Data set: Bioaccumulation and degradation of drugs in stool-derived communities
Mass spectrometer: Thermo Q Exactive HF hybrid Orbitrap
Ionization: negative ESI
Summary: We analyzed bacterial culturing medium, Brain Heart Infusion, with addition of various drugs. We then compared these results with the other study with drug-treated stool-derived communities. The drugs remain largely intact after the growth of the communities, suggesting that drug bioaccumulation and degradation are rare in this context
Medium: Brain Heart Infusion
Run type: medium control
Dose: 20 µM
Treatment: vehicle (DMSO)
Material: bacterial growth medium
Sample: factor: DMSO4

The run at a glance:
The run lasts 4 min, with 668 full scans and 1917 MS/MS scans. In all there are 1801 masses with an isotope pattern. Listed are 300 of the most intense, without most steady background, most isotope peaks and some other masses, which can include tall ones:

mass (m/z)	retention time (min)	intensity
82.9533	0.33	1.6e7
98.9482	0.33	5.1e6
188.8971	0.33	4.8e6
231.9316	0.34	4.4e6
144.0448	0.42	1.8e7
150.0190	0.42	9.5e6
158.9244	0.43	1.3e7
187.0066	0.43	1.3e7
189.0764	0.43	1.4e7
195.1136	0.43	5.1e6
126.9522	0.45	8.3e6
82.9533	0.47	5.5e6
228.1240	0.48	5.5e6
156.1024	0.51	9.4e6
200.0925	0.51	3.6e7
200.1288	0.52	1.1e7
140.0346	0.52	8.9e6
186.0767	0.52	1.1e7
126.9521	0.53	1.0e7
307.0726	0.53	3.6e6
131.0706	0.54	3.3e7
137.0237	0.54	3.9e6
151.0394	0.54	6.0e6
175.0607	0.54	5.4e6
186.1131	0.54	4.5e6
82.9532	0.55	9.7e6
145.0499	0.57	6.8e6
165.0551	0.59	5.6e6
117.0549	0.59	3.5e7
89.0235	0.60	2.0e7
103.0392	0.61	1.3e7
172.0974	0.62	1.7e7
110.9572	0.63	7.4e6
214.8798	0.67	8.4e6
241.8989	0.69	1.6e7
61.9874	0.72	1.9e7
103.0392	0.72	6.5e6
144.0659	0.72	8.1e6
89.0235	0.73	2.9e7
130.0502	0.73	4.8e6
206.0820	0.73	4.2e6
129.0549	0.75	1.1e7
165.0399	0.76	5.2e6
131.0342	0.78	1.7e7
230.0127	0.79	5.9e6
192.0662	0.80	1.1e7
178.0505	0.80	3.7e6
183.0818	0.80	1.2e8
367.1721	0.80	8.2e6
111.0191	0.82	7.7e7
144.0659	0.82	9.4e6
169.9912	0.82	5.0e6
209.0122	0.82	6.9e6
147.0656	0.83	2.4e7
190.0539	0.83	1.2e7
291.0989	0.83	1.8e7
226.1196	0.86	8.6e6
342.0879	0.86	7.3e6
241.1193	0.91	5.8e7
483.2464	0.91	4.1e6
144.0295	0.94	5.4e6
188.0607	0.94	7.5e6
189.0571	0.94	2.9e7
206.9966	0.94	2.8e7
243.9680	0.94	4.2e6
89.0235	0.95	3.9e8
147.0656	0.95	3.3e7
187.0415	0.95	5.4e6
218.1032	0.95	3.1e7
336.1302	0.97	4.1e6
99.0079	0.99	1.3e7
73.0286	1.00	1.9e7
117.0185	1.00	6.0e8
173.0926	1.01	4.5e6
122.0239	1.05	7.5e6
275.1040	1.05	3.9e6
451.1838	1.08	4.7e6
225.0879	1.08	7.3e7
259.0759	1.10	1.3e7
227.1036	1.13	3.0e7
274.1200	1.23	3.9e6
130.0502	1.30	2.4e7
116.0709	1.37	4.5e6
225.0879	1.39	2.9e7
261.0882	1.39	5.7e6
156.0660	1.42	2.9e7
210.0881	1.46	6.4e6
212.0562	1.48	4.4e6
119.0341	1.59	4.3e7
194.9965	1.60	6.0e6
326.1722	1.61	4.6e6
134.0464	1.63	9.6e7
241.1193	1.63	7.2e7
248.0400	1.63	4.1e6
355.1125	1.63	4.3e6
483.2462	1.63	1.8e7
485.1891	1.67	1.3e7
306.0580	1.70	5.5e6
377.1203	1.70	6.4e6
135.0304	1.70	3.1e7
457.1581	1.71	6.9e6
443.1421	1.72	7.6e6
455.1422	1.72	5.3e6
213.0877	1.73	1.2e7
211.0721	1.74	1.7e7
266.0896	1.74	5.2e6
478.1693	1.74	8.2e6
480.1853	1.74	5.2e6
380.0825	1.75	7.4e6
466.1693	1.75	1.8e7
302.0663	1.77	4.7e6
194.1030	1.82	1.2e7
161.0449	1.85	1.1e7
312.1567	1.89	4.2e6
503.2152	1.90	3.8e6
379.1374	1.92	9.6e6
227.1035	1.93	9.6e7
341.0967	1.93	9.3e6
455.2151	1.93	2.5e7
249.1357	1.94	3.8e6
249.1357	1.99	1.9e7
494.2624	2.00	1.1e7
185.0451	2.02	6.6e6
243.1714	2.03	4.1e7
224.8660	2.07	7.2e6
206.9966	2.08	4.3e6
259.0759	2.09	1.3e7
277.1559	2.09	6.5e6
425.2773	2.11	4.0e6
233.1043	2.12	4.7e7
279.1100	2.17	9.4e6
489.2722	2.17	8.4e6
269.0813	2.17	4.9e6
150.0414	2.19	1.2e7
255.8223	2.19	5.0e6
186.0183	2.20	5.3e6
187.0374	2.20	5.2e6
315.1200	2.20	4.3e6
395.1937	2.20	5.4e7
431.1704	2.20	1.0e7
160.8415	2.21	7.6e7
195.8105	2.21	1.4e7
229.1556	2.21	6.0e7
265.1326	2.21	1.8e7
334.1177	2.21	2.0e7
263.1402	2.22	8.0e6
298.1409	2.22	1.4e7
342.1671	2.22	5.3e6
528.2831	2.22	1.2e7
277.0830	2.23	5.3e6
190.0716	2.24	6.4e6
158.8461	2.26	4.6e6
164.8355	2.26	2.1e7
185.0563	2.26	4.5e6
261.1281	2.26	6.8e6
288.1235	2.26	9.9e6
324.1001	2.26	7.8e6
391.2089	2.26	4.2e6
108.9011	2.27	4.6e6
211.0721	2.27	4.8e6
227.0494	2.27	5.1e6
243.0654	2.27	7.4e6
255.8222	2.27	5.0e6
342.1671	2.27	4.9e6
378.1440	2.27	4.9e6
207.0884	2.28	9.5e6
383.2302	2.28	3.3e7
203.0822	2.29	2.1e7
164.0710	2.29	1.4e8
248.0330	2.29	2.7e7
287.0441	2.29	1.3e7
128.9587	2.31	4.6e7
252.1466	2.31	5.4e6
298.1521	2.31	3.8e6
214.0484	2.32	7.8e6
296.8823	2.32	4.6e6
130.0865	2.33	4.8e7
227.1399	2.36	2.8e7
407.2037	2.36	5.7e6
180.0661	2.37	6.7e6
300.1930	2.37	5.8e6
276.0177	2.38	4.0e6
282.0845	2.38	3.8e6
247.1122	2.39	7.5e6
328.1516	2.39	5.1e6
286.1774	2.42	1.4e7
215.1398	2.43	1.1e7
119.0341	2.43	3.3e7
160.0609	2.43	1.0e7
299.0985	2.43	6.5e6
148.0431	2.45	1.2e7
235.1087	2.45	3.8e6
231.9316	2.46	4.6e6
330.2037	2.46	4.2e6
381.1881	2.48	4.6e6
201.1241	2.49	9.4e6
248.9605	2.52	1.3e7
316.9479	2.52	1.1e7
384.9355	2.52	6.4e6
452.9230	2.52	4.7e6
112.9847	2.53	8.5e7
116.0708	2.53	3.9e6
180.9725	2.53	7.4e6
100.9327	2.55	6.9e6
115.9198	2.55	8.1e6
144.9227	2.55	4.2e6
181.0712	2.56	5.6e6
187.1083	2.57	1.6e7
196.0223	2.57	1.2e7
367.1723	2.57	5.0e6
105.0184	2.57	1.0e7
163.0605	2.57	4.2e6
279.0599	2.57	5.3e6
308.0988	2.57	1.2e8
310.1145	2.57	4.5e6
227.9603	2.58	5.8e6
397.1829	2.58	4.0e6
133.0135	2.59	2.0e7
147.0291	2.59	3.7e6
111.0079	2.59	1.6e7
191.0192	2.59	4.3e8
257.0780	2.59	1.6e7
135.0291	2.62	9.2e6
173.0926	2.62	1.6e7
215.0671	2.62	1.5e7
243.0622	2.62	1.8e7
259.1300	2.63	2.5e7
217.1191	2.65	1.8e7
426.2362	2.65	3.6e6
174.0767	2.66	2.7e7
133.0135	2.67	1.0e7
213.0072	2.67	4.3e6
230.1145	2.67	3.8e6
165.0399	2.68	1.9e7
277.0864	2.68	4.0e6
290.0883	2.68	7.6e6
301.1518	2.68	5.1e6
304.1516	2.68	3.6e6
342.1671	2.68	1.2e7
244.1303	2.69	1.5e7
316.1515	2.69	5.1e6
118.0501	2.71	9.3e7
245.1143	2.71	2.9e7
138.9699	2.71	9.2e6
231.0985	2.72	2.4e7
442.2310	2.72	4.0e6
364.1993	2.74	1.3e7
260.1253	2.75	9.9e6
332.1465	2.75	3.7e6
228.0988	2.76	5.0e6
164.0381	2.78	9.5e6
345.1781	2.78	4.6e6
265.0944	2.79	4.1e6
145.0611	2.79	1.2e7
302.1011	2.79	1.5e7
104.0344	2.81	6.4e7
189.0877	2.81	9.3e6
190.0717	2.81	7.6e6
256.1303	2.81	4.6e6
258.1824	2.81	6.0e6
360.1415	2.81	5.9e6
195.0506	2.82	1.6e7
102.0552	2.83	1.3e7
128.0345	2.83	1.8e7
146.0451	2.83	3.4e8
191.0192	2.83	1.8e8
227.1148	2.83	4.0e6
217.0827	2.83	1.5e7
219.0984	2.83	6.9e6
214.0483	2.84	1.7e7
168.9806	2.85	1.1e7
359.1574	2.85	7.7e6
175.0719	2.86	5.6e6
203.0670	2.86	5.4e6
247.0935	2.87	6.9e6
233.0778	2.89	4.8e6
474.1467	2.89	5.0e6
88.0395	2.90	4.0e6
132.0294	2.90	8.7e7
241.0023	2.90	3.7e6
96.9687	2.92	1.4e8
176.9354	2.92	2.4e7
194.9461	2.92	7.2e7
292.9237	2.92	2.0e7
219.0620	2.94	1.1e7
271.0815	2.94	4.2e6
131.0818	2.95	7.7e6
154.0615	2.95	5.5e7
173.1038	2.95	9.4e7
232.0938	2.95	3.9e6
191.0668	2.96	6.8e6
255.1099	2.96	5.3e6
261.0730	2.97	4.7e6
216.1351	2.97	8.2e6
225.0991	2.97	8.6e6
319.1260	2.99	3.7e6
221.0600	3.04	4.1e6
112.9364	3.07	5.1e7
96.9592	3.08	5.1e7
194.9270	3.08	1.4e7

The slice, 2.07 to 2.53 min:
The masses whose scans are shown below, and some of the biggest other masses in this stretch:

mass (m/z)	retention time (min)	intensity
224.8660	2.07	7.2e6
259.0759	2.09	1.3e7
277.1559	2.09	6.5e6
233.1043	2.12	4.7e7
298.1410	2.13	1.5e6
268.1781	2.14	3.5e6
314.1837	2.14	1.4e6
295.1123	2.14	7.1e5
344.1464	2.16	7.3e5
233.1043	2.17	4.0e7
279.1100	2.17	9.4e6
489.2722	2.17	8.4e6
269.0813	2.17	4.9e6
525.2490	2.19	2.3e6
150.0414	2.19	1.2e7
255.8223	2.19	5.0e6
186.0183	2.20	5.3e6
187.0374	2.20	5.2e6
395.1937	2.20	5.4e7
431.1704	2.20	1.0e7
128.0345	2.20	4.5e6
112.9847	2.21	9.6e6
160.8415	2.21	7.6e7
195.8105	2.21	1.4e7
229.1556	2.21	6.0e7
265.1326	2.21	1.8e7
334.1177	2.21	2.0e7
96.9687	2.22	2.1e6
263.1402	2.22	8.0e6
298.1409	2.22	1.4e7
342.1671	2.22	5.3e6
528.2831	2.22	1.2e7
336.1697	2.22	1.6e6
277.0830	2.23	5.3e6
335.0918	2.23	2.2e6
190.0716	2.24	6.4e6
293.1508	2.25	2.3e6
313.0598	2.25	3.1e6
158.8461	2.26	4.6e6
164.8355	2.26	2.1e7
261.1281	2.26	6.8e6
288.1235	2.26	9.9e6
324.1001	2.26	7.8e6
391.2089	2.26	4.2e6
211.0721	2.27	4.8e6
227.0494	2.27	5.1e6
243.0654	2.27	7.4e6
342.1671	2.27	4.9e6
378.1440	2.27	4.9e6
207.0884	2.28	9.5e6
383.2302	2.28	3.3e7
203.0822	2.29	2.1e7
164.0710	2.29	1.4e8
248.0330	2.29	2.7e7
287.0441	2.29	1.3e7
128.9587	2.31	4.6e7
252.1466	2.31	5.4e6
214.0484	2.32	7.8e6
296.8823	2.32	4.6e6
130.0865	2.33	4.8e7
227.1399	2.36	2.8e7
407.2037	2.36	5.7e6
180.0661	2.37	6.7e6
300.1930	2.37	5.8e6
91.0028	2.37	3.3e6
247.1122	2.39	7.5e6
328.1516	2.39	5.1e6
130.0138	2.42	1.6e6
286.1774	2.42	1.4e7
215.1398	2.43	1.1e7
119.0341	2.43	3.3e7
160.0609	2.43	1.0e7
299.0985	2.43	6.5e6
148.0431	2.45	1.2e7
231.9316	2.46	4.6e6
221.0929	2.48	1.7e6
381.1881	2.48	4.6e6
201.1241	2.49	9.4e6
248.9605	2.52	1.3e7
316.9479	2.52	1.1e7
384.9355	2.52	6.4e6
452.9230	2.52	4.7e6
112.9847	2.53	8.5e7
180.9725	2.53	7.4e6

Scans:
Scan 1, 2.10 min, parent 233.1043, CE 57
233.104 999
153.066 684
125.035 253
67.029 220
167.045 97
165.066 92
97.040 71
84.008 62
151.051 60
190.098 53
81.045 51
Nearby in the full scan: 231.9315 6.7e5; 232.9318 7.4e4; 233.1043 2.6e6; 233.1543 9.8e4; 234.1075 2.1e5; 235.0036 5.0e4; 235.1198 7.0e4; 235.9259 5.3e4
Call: C11H14N4O2, [M-H]-: Cyclo(his-pro) or an isomer (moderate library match). O=C1NC(Cc2cnc[nH]2)C(=O)N2CCCC12. Compound class: Carboxylic acids and derivatives.
Peak formulas, by exact mass:
- m/z 67.029 C3H3N2-
- m/z 81.045 C4H5N2-
- m/z 84.008 C3H2NO2-
- m/z 97.040 C4H5N2O-
- m/z 125.035 C5H5N2O2-
- m/z 151.051 C7H7N2O2- (loss of C4H6N2)
- m/z 153.066 C7H9N2O2- (loss of C4H4N2)
- m/z 165.066 C8H9N2O2- (loss of C3H4N2)
- m/z 190.098 C10H12N3O- (loss of HNCO)
- m/z 233.104 precursor

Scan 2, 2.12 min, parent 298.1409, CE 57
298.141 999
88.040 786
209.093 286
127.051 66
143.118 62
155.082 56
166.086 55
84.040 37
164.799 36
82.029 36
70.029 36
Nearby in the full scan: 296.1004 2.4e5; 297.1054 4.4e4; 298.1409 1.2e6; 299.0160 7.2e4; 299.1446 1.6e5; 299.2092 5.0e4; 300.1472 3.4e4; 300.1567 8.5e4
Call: Ion formula C13H20N3O5-; adduct and structure open.
Peak formulas, by exact mass:
- m/z 70.029 C3H4NO-
- m/z 82.029 C4H4NO-
- m/z 88.040 C3H6NO2-
- m/z 127.051 C5H7N2O2-
- m/z 143.118 C7H15N2O-
- m/z 155.082 C7H11N2O2-
- m/z 166.086 C9H12NO2-
- m/z 209.093 C10H13N2O3- (loss of C3H7NO2)
- m/z 298.141 precursor

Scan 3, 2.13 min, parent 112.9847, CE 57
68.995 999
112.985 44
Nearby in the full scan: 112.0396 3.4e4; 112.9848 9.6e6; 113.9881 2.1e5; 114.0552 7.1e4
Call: [M-H]- of C2HF3O2, probably Trifluoroacetic acid, O=C(O)C(F)(F)F. Likely class: Carboxylic acids and derivatives. This scan alone may not settle the call.
Peak formulas, by exact mass:
- m/z 68.995 CF3- (loss of CO2)
- m/z 112.985 precursor
Structure candidates for C2HF3O2 [M-H]-, most likely first:
- Trifluoroacetic acid, O=C(O)C(F)(F)F: 77%
- not listed: 23%

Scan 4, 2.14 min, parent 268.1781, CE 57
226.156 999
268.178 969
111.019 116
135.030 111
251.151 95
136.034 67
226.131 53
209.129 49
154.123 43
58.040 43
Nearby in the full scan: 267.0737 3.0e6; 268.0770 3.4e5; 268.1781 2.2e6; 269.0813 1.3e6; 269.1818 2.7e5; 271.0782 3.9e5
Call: Ion C12H22N5O2-, likely [M-H]- of C12H23N5O2; structure open. Likely class: Carboxylic acids and derivatives.
Peak formulas, by exact mass:
- m/z 111.019 C4H3N2O2-
- m/z 135.030 C5H3N4O-
- m/z 154.123 C9H16NO-
- m/z 209.129 C11H17N2O2- (loss of CH5N3)
- m/z 226.131 C9H16N5O2- (loss of C3H6)
- m/z 226.156 C11H20N3O2- (loss of CH2N2)
- m/z 251.151 C12H19N4O2- (loss of NH3)
- m/z 268.178 precursor
Structure candidates for C12H23N5O2 [M-H]-, most likely first:
- cyclo(L-Leu-Arg), CC(C)CC1NC(=O)C(CCCNC(=N)N)NC1=O: 31%
- CCC(C)C1NC(=O)C(CCCNC(=N)N)NC1=O (in silico): 4%
- not listed: 65%

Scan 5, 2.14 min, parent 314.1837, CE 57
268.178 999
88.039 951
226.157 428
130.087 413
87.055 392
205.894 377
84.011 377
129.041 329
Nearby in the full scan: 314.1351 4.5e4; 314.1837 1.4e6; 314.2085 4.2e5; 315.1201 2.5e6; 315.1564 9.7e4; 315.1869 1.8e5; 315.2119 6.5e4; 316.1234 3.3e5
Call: Comes out with scan 4, and together they fit one molecule, C12H23N5O2, as [M-H]- there and [M+HCOO]- here. So this ion is probably C13H24N5O4-.
Peak formulas, by exact mass:
- m/z 87.055 C3H7N2O-
- m/z 88.039 C3H6NO2-
- m/z 130.087 C6H12NO2-
- m/z 226.157 C11H20N3O2- (loss of C2H4N2O2)
- m/z 268.178 C12H22N5O2- (loss of CH2O2)

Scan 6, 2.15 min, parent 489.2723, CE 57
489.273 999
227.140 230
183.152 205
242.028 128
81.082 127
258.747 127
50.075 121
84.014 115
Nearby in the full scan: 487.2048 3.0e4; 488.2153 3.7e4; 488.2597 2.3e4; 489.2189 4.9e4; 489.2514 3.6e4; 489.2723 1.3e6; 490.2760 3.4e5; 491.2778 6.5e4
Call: Tentative composition C25H37N4O6-. This scan alone may not settle the call.

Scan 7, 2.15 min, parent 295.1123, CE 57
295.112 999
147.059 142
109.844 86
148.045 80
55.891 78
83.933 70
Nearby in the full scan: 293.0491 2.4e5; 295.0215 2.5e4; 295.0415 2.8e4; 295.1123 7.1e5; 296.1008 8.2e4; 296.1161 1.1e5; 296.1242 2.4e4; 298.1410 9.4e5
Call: Tentative composition C14H19N2O3S-. This scan alone may not settle the call.

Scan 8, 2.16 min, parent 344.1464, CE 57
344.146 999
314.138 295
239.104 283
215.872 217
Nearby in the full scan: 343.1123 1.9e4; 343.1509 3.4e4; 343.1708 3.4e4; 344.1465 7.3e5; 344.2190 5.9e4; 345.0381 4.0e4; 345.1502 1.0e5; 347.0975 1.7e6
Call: Ion formula C14H22N3O7-; adduct and structure open. This ion alone may not settle the call.

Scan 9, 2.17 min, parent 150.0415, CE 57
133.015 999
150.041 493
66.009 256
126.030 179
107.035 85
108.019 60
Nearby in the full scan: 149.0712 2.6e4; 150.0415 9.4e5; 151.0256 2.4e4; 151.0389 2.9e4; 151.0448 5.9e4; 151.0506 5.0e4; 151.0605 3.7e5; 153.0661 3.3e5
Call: C5H5N5O, seen as [M-H]-. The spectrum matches guanine, N=c1nc(O)c2nc[nH]c2[nH]1 (MSI level 2). (Organoheterocyclic compounds > Imidazopyrimidines).
Peak formulas, by exact mass:
- m/z 107.035 C4H3N4- (loss of HNCO)
- m/z 108.019 C4H2N3O- (loss of CH2N2)
- m/z 150.041 precursor

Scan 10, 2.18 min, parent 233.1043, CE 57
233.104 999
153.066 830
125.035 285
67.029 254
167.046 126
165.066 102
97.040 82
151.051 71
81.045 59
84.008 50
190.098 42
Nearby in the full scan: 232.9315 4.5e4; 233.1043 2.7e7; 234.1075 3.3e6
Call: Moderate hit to Cyclo(his-pro), O=C1NC(Cc2cnc[nH]2)C(=O)N2CCCC12; C11H14N4O2 as [M-H]-. The formula is firmer than the structure. Belongs to Carboxylic acids and derivatives.
Peak formulas, by exact mass:
- m/z 67.029 C3H3N2-
- m/z 81.045 C4H5N2-
- m/z 84.008 C3H2NO2-
- m/z 97.040 C4H5N2O-
- m/z 125.035 C5H5N2O2-
- m/z 151.051 C7H7N2O2- (loss of C4H6N2)
- m/z 153.066 C7H9N2O2- (loss of C4H4N2)
- m/z 165.066 C8H9N2O2- (loss of C3H4N2)
- m/z 190.098 C10H12N3O- (loss of HNCO)
- m/z 233.104 precursor

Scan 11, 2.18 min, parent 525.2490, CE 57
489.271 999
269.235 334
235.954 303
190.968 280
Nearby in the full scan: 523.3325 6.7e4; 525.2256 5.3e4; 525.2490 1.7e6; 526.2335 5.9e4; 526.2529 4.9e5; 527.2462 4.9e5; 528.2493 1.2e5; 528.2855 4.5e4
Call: Ion C25H38ClN4O6-, likely [M+Cl]- of C25H38N4O6; structure open. This ion alone may not settle the call.
Peak formulas, by exact mass:
- m/z 489.271 C25H37N4O6- (loss of HCl)

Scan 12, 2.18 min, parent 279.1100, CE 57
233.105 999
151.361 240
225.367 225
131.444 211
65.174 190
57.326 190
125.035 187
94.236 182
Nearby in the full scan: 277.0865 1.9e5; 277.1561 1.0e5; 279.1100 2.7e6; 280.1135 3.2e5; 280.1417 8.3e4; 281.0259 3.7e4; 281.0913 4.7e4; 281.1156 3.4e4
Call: Elutes with scan 10, and the two masses fit one molecule, C11H14N4O2, as [M-H]- there and [M+HCOO]- here. That would make the ion C12H15N4O4-.

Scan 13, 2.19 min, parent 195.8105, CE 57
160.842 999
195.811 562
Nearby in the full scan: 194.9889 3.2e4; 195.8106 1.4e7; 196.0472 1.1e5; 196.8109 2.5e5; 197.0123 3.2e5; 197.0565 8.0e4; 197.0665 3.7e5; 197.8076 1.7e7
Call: Reads as inorganic or metal-containing ion.

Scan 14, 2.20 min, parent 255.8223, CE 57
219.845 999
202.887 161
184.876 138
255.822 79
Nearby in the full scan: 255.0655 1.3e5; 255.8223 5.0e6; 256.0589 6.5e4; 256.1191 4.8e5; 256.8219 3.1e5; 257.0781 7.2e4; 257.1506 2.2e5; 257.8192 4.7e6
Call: Reads as inorganic or metal-containing ion.

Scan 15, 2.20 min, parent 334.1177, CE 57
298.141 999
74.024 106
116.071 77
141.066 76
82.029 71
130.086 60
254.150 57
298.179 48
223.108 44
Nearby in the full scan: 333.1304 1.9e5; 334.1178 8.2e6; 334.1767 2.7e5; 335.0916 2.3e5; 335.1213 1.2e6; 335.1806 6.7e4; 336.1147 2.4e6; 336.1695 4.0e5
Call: Ion C13H21ClN3O5-, likely [M+Cl]- of C13H21N3O5; structure open.
Peak formulas, by exact mass:
- m/z 74.024 C2H4NO2-
- m/z 82.029 C4H4NO-
- m/z 116.071 C5H10NO2-
- m/z 130.086 C6H12NO2-
- m/z 141.066 C6H9N2O2-
- m/z 254.150 C12H20N3O3- (loss of CHClO2)
- m/z 298.141 C13H20N3O5- (loss of HCl)
Structure candidates for C13H21N3O5 [M+Cl]-, most likely first:
- CC(C)CC(NC(=O)C1CCC(=O)N1)C(=O)NCC(=O)O (in silico): 14%
- CCC(C)C(NC(=O)C1CCC(=O)N1)C(=O)NCC(=O)O (in silico): 5%
- not listed: 81%

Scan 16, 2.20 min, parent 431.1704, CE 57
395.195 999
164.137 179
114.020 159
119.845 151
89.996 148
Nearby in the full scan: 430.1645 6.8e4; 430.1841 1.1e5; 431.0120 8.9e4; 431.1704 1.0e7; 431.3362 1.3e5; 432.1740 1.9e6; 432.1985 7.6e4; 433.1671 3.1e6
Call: Ion formula C18H28ClN4O6-; adduct and structure open. This ion alone may not settle the call.

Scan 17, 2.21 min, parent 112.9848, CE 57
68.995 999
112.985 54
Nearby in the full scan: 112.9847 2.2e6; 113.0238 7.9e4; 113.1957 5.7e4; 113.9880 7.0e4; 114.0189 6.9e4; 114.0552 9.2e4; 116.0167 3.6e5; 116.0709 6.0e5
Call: [M-H]- of C2HF3O2, probably Trifluoroacetic acid, O=C(O)C(F)(F)F. Likely class: Carboxylic acids and derivatives. This scan alone may not settle the call.
Peak formulas, by exact mass:
- m/z 68.995 CF3- (loss of CO2)
- m/z 112.985 precursor
Structure candidates for C2HF3O2 [M-H]-, most likely first:
- Trifluoroacetic acid, O=C(O)C(F)(F)F: 78%
- not listed: 22%

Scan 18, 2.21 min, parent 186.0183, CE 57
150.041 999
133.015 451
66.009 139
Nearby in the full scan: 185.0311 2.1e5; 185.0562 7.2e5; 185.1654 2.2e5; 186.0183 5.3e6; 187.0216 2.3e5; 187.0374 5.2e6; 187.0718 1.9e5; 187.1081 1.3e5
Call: Appears at about the same time as scan 9, and together they fit one molecule, C5H5N5O, as [M-H]- there and [M+Cl]- here. [M+Cl]- of C5H5N5O, probably guanine, Nc1nc(O)c2[nH]cnc2n1.
Peak formulas, by exact mass:
- m/z 150.041 C5H4N5O- (loss of HCl)
Structure candidates for C5H5N5O [M+Cl]-, most likely first:
- guanine, Nc1nc(O)c2[nH]cnc2n1: 86%
- not listed: 14%

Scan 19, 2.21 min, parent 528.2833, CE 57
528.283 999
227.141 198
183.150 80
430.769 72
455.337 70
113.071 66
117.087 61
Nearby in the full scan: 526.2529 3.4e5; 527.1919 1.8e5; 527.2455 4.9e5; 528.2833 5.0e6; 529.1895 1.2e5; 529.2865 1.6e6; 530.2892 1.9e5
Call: Ion C27H38N5O6-, likely [M-H]- of C27H39N5O6; structure open. Likely class: Polypeptides. This scan alone may not settle the call.
Peak formulas, by exact mass:
- m/z 113.071 C5H9N2O-
- m/z 183.150 C10H19N2O-
- m/z 528.283 precursor
Structure candidates for C27H39N5O6 [M-H]-, most likely first:
- CC(C)CC(NC(=O)C1CCCN1C(=O)C(Cc1ccccc1)NC(=O)C1CCCN1C(=O)CN)C(=O)O: 15%
- CCC(C)C(NC(=O)C1CCCN1C(=O)C(Cc1ccccc1)NC(=O)C1CCCN1C(=O)CN)C(=O)O: 8%
- not listed: 77%

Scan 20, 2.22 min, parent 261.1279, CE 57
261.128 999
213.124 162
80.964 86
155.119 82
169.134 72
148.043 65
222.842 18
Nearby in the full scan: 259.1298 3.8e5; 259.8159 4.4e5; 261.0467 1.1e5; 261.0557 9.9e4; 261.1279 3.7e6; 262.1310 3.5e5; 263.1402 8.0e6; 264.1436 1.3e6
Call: Tentatively Leu-met, CSCCC(NC(=O)C(N)CC(C)C)C(=O)O or a related isomer (C11H22N2O3S, [M-H]-). Likely class: Carboxylic acids and derivatives.
Peak formulas, by exact mass:
- m/z 80.964 HO3S-
- m/z 148.043 C5H10NO2S-
- m/z 155.119 C8H15N2O-
- m/z 169.134 C9H17N2O- (loss of C2H4O2S)
- m/z 213.124 C10H17N2O3- (loss of CH4S)
- m/z 261.128 precursor
Structure candidates for C11H22N2O3S [M-H]-, most likely first:
- H-Ile-Met-OH, CCC(C)C(N)C(=O)NC(CCSC)C(=O)O: 18%
- Leu-met, CSCCC(NC(=O)C(N)CC(C)C)C(=O)O: 18%
- not listed: 64%

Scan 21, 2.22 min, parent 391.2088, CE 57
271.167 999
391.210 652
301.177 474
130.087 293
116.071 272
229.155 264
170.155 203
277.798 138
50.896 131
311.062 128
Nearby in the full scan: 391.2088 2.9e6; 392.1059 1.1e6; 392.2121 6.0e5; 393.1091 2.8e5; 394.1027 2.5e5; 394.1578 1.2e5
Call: Mass differences fit C6H10O5 to 229.155. Tentative formulas, best first: C17H31N2O8- 0.37.

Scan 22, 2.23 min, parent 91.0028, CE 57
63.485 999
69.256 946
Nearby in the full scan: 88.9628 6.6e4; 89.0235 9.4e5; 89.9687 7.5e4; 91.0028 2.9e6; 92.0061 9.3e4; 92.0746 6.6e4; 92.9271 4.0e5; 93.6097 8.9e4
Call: Reads as inorganic or metal-containing ion. This scan alone may not settle the call.

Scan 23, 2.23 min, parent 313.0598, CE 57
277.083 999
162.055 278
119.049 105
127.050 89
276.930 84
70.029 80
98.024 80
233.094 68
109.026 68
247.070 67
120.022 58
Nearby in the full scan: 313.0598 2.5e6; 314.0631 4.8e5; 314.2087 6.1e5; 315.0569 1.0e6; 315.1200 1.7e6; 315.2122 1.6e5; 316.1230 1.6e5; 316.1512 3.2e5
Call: Ion C13H14ClN2O5-, likely [M+Cl]- of C13H14N2O5; structure open. Likely class: Carboxylic acids and derivatives. This ion alone may not settle the call.
Peak formulas, by exact mass:
- m/z 70.029 C3H4NO-
- m/z 98.024 C4H4NO2-
- m/z 119.049 C8H7O-
- m/z 120.022 C4H7ClNO-
- m/z 127.050 C5H7N2O2-
- m/z 162.055 C9H8NO2-
- m/z 233.094 C12H13N2O3- (loss of CHClO2)
- m/z 247.070 C12H11N2O4- (loss of CH3ClO)
- m/z 277.083 C13H13N2O5- (loss of HCl)

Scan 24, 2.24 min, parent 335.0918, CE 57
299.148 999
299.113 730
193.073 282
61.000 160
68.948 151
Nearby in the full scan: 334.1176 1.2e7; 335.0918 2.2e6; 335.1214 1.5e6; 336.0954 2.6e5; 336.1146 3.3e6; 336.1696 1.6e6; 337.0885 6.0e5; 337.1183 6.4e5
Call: Tentative composition C15H16ClN4O3-. Some main peaks are unassigned, so the spectrum may be mixed.

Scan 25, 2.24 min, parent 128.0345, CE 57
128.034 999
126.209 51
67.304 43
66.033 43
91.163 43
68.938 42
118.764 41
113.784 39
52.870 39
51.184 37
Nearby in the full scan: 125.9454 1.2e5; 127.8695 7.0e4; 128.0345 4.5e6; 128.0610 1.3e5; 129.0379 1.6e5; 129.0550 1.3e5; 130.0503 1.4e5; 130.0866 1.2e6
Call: Ion formula C5H6NO3-; adduct and structure open. This scan alone may not settle the call.

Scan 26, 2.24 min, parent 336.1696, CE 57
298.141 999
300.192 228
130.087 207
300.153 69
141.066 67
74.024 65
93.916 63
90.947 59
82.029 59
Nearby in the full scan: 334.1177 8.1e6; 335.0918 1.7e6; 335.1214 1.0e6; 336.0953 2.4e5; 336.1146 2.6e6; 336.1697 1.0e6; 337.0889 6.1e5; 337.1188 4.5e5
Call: Tentative composition C14H27ClN3O4-. This ion alone may not settle the call. Some main peaks are unassigned, so the spectrum may be mixed. The spectrum may be mixed.

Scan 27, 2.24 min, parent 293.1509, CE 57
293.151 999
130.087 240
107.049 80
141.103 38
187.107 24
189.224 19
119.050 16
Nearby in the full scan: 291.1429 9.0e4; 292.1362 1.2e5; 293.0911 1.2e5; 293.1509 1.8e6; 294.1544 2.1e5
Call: Tentatively H-Tyr-Leu-OH, CC(C)CC(NC(=O)C(N)Cc1ccc(O)cc1)C(=O)O or a related isomer (C15H22N2O4, [M-H]-). Likely class: Carboxylic acids and derivatives.
Peak formulas, by exact mass:
- m/z 107.049 C7H7O-
- m/z 119.050 C8H7O-
- m/z 130.087 C6H12NO2-
- m/z 141.103 C7H13N2O-
- m/z 187.107 C8H15N2O3-
- m/z 293.151 precursor

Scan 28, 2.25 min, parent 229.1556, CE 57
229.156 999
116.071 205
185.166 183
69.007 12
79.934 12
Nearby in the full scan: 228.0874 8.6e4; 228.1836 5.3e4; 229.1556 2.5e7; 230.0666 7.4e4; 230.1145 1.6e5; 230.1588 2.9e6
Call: Ion C11H21N2O3-, likely [M-H]- of C11H22N2O3; structure open. Likely class: Carboxylic acids and derivatives.
Peak formulas, by exact mass:
- m/z 116.071 C5H10NO2-
- m/z 185.166 C10H21N2O- (loss of CO2)
- m/z 229.156 precursor

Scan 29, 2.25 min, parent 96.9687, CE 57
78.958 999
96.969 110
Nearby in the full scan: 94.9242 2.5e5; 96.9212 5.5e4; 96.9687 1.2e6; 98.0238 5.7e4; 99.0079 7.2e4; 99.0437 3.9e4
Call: Tentative composition CH2ClO3-. This scan alone may not settle the call.
Peak formulas, by exact mass:
- m/z 78.958 CClO2- (loss of H2O)
- m/z 96.969 precursor

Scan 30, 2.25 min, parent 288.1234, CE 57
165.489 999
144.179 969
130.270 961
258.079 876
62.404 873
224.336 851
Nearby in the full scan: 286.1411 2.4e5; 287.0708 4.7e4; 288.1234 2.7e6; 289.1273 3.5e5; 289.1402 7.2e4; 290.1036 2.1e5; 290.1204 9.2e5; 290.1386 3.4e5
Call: Ion formula C11H19ClN5O2-; adduct and structure open. This ion alone may not settle the call. Some main peaks are unassigned, so the spectrum may be mixed.

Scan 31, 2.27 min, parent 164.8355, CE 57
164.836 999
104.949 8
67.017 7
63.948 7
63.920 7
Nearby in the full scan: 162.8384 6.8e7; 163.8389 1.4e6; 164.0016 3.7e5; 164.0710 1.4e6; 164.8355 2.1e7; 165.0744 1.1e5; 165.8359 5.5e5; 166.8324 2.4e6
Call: Reads as inorganic or metal-containing ion.

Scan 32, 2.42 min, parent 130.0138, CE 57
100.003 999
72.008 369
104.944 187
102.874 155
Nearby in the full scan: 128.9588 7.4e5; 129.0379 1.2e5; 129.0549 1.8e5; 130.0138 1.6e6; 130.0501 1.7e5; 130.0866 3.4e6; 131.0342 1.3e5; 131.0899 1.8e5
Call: Ion C4H4NO4-, likely [M-H]- of C4H5NO4; structure open.
Peak formulas, by exact mass:
- m/z 72.008 C2H2NO2- (loss of C2H2O2)
- m/z 100.003 C3H2NO3- (loss of CH2O)
Structure candidates for C4H5NO4 [M-H]-, most likely first:
- 2-oxo-1,3-oxazolidine-4-carboxylic acid, O=C1NC(C(=O)O)CO1: 13%
- not listed: 87%

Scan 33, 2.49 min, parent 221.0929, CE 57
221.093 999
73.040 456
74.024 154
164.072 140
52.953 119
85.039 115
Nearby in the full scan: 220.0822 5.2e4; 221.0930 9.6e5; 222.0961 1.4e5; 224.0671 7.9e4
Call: Glycyl-phenylalanine, NCC(=O)NC(Cc1ccccc1)C(=O)O or a close isomer (C11H14N2O3, [M-H]-). Likely class: Carboxylic acids and derivatives.
Peak formulas, by exact mass:
- m/z 73.040 C2H5N2O-
- m/z 74.024 C2H4NO2-
- m/z 85.039 C3H5N2O-
- m/z 164.072 C9H10NO2- (loss of C2H3NO)
- m/z 221.093 precursor

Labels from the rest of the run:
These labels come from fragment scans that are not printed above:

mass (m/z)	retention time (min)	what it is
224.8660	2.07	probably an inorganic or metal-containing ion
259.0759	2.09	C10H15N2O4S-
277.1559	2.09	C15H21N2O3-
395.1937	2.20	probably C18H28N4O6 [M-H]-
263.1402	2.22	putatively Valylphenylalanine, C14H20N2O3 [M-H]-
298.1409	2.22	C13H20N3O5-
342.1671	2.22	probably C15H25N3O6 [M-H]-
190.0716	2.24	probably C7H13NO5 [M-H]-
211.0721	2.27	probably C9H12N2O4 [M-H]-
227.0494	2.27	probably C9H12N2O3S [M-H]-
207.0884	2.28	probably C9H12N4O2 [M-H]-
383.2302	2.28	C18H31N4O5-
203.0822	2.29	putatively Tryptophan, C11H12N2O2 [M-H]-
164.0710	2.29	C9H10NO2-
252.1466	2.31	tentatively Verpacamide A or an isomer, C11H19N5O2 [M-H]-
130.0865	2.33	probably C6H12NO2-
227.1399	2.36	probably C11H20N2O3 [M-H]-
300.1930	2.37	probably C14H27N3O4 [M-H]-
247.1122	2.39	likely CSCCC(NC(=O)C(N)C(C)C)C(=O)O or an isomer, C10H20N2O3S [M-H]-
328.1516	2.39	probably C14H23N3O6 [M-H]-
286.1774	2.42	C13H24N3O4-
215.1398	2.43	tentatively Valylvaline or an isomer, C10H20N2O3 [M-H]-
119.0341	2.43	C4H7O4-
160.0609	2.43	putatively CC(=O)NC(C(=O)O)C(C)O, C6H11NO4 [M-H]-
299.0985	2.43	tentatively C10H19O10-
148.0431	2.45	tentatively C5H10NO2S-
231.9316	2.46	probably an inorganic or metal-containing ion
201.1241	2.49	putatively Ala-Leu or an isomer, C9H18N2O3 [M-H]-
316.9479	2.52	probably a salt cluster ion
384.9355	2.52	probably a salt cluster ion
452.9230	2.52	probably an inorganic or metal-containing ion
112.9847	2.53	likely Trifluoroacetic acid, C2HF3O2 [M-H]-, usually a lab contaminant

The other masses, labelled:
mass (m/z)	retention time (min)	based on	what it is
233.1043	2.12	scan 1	tentatively Cyclo(his-pro) or an isomer, C11H14N4O2 [M-H]-
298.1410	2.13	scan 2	C13H20N3O5-
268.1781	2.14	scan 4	probably C12H23N5O2 [M-H]-
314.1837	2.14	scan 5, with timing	probably [M+HCOO]- of the molecule that gives 268.1781 (C12H23N5O2)
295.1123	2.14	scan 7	tentatively C14H19N2O3S-
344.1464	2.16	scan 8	probably C14H22N3O7-
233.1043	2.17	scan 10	tentatively Cyclo(his-pro) or an isomer, C11H14N4O2 [M-H]-
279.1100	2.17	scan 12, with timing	probably [M+HCOO]- of the molecule that gives 233.1043 (tentatively Cyclo(his-pro) or an isomer)
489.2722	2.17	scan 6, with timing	probably [M-H]- of the molecule that gives 525.2490 (C25H38N4O6)
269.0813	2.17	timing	probably [M+Cl]- of the molecule that gives 233.1043 (tentatively Cyclo(his-pro) or an isomer)
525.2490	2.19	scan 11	probably C25H38N4O6 [M+Cl]-
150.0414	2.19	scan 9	putatively guanine, C5H5N5O [M-H]-
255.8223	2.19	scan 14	probably an inorganic or metal-containing ion
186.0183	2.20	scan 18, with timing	probably [M+Cl]- of the molecule that gives 150.0414 (putatively guanine)
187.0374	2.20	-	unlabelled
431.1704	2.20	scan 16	probably C18H28ClN4O6-
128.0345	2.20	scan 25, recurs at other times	probably C5H6NO3- (perhaps background, or a peak's tail)
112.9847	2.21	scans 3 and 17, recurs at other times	likely Trifluoroacetic acid, C2HF3O2 [M-H]-, usually a lab contaminant (perhaps background, or a peak's tail)
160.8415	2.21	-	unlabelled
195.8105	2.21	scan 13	probably an inorganic or metal-containing ion
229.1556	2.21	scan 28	probably C11H22N2O3 [M-H]-
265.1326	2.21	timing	probably [M+Cl]- of the molecule that gives 229.1556 (C11H22N2O3)
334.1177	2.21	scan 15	probably C13H21N3O5 [M+Cl]-
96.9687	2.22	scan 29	tentatively CH2ClO3-
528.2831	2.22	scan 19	probably C27H39N5O6 [M-H]-
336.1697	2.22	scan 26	tentatively C14H27ClN3O4- (the spectrum may be mixed)
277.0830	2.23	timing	probably [M-H]- of the molecule that gives 313.0598 (C13H14N2O5)
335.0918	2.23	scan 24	tentatively C15H16ClN4O3- (the spectrum may be mixed)
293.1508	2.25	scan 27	tentatively H-Tyr-Leu-OH or an isomer, C15H22N2O4 [M-H]-
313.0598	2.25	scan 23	probably C13H14N2O5 [M+Cl]-
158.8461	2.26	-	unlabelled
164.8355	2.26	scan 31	probably an inorganic or metal-containing ion
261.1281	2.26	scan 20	tentatively Leu-met or an isomer, C11H22N2O3S [M-H]-
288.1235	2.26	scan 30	probably C11H19ClN5O2- (the spectrum may be mixed)
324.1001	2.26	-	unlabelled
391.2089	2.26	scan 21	unlabelled
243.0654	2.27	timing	probably [M+Cl]- of the molecule that gives 207.0884 (C9H12N4O2)
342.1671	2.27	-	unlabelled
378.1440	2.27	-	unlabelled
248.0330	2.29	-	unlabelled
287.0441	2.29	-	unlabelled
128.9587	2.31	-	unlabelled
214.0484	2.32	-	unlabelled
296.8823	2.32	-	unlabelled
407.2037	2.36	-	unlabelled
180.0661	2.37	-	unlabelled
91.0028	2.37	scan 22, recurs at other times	probably an inorganic or metal-containing ion (perhaps background, or a peak's tail)
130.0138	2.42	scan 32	probably C4H5NO4 [M-H]-
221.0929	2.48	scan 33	Glycyl-phenylalanine or an isomer, C11H14N2O3 [M-H]-
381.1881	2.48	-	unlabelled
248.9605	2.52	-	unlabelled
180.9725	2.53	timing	probably [M-H+HCOONa]- of the molecule that gives 112.9847 (likely Trifluoroacetic acid), usually a lab contaminant

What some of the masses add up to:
- At 2.14 min, 2 masses probably come from one molecule, C12H23N5O2: 268.1781 [M-H]- and 314.1837 [M+HCOO]-.
- At 2.17 min, 3 masses probably come from one molecule, tentatively Cyclo(his-pro) or an isomer (C11H14N4O2): 233.1043 [M-H]-, 279.1100 [M+HCOO]- and 269.0813 [M+Cl]-.
- At 2.19 min, 2 masses probably come from one molecule, C25H38N4O6: 525.2490 [M+Cl]- and 489.2722 [M-H]-.
- At 2.19 min, 2 masses probably come from one molecule, putatively guanine (C5H5N5O): 150.0414 [M-H]- and 186.0183 [M+Cl]-.
- At 2.21 min, 2 masses probably come from one molecule, C11H22N2O3: 229.1556 [M-H]- and 265.1326 [M+Cl]-.
- At 2.25 min, 2 masses probably come from one molecule, C13H14N2O5: 313.0598 [M+Cl]- and 277.0830 [M-H]-.
- At 2.28 min, 2 masses probably come from one molecule, C9H12N4O2: 207.0884 [M-H]- and 243.0654 [M+Cl]-.
- At 2.53 min, 2 masses probably come from one molecule, likely Trifluoroacetic acid (C2HF3O2), usually a lab contaminant: 112.9847 [M-H]- and 180.9725 [M-H+HCOONa]-.